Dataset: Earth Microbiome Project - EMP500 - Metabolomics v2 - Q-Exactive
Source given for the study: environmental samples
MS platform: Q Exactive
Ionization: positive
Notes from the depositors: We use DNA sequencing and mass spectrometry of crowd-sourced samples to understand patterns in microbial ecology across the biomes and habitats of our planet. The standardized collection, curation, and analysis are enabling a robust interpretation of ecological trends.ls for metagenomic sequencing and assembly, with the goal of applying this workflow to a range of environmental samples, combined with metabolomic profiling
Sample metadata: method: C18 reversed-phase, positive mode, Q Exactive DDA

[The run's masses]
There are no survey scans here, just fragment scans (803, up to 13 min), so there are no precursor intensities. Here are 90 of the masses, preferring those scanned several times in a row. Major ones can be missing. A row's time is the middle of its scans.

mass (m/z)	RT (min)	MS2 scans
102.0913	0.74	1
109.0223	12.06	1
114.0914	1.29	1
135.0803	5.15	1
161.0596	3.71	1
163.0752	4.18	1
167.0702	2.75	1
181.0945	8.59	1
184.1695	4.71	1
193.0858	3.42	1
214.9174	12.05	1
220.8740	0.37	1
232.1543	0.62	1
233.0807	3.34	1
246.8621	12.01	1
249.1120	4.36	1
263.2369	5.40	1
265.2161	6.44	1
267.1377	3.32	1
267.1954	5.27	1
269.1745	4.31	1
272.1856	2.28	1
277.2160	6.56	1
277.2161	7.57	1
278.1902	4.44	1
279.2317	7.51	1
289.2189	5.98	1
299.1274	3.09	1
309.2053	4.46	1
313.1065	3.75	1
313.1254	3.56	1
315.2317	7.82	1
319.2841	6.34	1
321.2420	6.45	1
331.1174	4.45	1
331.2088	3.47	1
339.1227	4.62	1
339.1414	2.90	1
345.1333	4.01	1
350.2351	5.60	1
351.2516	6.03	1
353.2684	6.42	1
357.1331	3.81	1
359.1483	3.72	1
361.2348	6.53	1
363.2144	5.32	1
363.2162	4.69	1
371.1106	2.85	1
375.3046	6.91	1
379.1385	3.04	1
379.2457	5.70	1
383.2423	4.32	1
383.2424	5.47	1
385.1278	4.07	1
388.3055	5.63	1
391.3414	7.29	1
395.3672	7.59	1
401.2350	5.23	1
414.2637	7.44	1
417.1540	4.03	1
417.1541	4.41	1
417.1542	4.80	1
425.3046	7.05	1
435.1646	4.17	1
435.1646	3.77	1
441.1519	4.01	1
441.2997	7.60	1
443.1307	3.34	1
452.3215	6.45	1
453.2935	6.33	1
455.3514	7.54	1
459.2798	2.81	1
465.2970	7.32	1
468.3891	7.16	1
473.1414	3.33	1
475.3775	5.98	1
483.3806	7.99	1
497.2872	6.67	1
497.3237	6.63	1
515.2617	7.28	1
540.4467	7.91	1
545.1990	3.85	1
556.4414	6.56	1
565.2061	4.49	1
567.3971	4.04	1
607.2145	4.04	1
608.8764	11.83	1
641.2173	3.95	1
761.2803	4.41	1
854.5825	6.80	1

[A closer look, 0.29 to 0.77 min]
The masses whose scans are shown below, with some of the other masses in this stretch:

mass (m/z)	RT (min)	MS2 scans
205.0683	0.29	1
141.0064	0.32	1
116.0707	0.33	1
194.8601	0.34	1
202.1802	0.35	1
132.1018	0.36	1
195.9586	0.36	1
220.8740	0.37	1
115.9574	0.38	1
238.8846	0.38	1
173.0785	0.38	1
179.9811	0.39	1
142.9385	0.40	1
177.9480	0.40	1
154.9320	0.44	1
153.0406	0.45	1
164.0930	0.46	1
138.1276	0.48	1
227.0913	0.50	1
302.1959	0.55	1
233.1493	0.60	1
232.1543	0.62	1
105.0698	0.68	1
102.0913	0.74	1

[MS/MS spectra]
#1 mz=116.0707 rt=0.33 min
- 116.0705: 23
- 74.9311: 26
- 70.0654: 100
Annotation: Likely formula C5H9NO2 ([M+H]+, ion C5H10NO2+). Likely class: Carboxylic acids and derivatives.
Structure candidates for C5H9NO2 [M+H]+, most likely first: Proline, O=C(O)C1CCCN1 0.34 | something else 0.66
Peak formulas, by exact mass: m/z 116.0705 C5H10NO2+ precursor | m/z 70.0654 C4H8N+

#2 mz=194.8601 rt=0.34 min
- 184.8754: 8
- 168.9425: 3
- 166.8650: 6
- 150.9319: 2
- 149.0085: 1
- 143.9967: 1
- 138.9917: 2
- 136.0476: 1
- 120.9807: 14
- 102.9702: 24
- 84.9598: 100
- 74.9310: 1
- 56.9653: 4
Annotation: Reads as inorganic or metal-containing ion.

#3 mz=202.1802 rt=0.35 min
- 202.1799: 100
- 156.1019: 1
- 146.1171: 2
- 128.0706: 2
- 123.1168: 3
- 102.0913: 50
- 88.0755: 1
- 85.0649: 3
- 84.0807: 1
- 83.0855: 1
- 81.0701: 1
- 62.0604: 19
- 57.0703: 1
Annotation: Level 2: 4-Hydroxy-1-(2-hydroxyethyl)-2,2,6,6-tetramethylpiperidine | C11H23NO2 | [M+H]+ | C1C(O)CC(C)(C)N(CCO)C1(C)C Isomers are not excluded.
Peak formulas, by exact mass: m/z 202.1799 C11H24NO2+ precursor | m/z 146.1171 C7H16NO2+ | m/z 123.1168 C9H15+ | m/z 102.0913 C5H12NO+ | m/z 88.0755 C4H10NO+ | m/z 85.0649 C5H9O+ | m/z 84.0807 C5H10N+ tetrahydropyridinium (piperidine type) | m/z 83.0855 C6H11+ | m/z 81.0701 C6H9+ | m/z 62.0604 C2H8NO+

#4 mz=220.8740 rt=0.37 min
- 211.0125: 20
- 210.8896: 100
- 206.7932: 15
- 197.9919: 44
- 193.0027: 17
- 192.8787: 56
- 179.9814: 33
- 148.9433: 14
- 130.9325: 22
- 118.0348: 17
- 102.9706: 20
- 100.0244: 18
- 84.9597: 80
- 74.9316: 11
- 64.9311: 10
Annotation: Reads as inorganic or metal-containing ion.

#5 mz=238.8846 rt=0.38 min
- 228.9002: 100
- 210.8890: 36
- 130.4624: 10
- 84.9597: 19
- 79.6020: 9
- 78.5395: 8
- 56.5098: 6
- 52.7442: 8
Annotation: Reads as inorganic or metal-containing ion.

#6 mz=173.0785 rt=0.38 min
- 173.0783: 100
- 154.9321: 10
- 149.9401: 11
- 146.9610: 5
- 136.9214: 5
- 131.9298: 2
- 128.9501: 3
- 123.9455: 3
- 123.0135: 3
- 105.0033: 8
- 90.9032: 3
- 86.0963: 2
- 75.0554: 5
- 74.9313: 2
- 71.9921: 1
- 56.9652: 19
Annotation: Tentative composition C6H14NaO4+. Another ion of the same compound would help confirm this.

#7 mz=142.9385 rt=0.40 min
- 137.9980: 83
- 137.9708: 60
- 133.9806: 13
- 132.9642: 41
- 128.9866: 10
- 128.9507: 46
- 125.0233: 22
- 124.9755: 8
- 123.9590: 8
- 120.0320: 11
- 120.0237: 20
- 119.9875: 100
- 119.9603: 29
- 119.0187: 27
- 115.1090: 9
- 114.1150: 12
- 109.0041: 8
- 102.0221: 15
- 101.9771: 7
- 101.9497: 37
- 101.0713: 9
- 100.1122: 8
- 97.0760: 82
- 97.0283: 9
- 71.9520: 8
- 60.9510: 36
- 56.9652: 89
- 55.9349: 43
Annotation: Unassigned.

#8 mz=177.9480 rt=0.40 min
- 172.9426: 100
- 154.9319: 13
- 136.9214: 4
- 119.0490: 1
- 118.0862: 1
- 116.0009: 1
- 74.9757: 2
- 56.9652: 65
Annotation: Reads as inorganic or metal-containing ion.

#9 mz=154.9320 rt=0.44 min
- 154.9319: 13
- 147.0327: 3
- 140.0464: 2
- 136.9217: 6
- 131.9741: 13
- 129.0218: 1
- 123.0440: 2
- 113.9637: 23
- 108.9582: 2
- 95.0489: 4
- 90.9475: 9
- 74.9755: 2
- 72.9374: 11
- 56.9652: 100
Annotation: Reads as inorganic or metal-containing ion.

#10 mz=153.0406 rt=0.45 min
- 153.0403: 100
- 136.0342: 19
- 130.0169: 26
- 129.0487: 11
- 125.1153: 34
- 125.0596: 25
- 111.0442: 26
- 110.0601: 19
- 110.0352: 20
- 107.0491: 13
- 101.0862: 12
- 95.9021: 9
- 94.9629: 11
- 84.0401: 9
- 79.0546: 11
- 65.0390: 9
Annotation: The ion is C5H5N4O2+. A better scan would help confirm this.

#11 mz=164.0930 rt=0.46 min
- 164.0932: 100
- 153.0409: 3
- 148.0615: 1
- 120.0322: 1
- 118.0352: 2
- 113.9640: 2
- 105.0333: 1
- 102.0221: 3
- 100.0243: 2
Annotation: Tentative composition C7H10N5+. A better scan would help confirm this.

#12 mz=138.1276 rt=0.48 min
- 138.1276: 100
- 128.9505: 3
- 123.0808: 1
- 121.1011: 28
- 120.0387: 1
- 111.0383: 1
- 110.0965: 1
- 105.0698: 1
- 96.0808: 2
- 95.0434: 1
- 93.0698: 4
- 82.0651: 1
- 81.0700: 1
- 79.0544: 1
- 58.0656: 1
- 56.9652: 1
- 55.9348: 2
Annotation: The ion is C9H16N+.
Peak formulas, by exact mass: m/z 138.1276 C9H16N+ precursor | m/z 121.1011 C9H13+ | m/z 96.0808 C6H10N+ | m/z 93.0698 C7H9+ | m/z 82.0651 C5H8N+

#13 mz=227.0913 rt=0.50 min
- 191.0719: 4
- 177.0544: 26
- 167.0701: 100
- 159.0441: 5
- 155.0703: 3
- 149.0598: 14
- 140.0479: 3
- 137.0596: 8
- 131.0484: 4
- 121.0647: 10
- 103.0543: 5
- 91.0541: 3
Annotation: Likely formula C11H14O5 ([M+H]+, ion C11H15O5+).
Peak formulas, by exact mass: m/z 177.0544 C10H9O3+ | m/z 167.0701 C9H11O3+ | m/z 159.0441 C10H7O2+ | m/z 149.0598 C9H9O2+ | m/z 137.0596 C8H9O2+ | m/z 121.0647 C8H9O+ | m/z 103.0543 C8H7+

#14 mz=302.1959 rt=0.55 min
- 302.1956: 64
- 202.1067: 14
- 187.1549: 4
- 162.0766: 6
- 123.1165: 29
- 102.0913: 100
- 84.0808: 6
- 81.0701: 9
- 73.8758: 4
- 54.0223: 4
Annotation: [M+H]+ of C15H27NO5; best candidate, uncertain: CC1(C)CC(OC(=O)CCC(=O)O)CC(C)(C)N1CCO.
Structure candidates for C15H27NO5 [M+H]+, most likely first: CC1(C)CC(OC(=O)CCC(=O)O)CC(C)(C)N1CCO 0.53 | CC1(C)CC(O)CC(C)(C)N1CCOC(=O)CCC(=O)O 0.07 | CCON1C(C)(C)CC(OC(=O)CCC(=O)O)CC1(C)C 0.03 | something else 0.37
Peak formulas, by exact mass: m/z 302.1956 C15H28NO5+ precursor | m/z 202.1067 C9H16NO4+ | m/z 162.0766 C6H12NO4+ | m/z 123.1165 C9H15+ | m/z 102.0913 C5H12NO+ | m/z 84.0808 C5H10N+ | m/z 81.0701 C6H9+

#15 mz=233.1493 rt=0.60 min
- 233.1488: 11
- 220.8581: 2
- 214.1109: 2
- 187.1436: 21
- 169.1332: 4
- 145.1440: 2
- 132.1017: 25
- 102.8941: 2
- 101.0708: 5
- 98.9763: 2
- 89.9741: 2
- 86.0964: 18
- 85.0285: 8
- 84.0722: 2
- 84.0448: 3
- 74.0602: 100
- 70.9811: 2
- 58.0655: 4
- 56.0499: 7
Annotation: Likely formula C10H20N2O4 ([M+H]+, ion C10H21N2O4+). Likely class: Carboxylic acids and derivatives.
Peak formulas, by exact mass: m/z 233.1488 C10H21N2O4+ precursor | m/z 187.1436 C9H19N2O2+ | m/z 169.1332 C9H17N2O+ | m/z 132.1017 C6H14NO2+ | m/z 101.0708 C4H9N2O+ | m/z 86.0964 C5H12N+ | m/z 85.0285 C4H5O2+ | m/z 74.0602 C3H8NO+ | m/z 56.0499 C3H6N+

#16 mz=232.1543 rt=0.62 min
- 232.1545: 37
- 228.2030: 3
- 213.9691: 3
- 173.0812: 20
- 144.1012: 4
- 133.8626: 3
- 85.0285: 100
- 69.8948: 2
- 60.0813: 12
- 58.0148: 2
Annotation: [M+H]+ of CAR 4:0, C11H21NO4 (rule-based lipid annotation). The spectrum gives chain length, not branching or attachment site.
Peak formulas, by exact mass: m/z 232.1545 C11H22NO4+ precursor | m/z 173.0812 C8H13O4+ | m/z 85.0285 C4H5O2+ | m/z 60.0813 C3H10N+

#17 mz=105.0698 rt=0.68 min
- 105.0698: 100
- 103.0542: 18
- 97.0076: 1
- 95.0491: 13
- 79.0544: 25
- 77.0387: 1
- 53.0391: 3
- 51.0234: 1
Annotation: The ion is C8H9+.

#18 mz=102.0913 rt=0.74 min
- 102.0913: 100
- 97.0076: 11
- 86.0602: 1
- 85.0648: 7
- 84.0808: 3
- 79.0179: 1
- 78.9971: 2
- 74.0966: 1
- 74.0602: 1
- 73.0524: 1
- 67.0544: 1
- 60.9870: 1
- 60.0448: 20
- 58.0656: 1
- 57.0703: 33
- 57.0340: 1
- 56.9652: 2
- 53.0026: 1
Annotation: The ion is C5H12NO+.
Peak formulas, by exact mass: m/z 102.0913 C5H12NO+ precursor | m/z 85.0648 C5H9O+ | m/z 84.0808 C5H10N+ | m/z 60.0448 C2H6NO+ | m/z 57.0703 C4H9+

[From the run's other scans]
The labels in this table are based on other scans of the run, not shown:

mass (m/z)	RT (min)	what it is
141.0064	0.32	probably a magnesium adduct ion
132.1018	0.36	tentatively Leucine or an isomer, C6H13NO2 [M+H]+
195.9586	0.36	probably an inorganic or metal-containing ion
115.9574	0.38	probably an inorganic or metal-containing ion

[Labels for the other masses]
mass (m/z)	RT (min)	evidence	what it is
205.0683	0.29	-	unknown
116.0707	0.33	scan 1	probably C5H9NO2 [M+H]+
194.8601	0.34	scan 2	probably an inorganic or metal-containing ion
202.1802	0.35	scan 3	putatively 4-Hydroxy-1-(2-hydroxyethyl)-2,2,6,6-tetramethylpiperidine, C11H23NO2 [M+H]+, usually a lab contaminant
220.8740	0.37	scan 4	probably an inorganic or metal-containing ion
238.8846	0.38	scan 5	probably an inorganic or metal-containing ion
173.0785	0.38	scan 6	tentatively C6H14NaO4+
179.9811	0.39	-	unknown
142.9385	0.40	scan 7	unknown
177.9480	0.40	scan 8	probably an inorganic or metal-containing ion
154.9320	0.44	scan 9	probably an inorganic or metal-containing ion
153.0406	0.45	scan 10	probably C5H5N4O2+
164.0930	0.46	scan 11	tentatively C7H10N5+
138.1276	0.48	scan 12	C9H16N+
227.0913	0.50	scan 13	probably C11H14O5 [M+H]+
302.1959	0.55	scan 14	tentatively CC1(C)CC(OC(=O)CCC(=O)O)CC(C)(C)N1CCO, C15H27NO5 [M+H]+, usually a lab contaminant
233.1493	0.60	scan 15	probably C10H20N2O4 [M+H]+
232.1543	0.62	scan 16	CAR 4:0, C11H21NO4 [M+H]+
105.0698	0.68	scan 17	probably C8H9+
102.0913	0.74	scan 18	C5H12NO+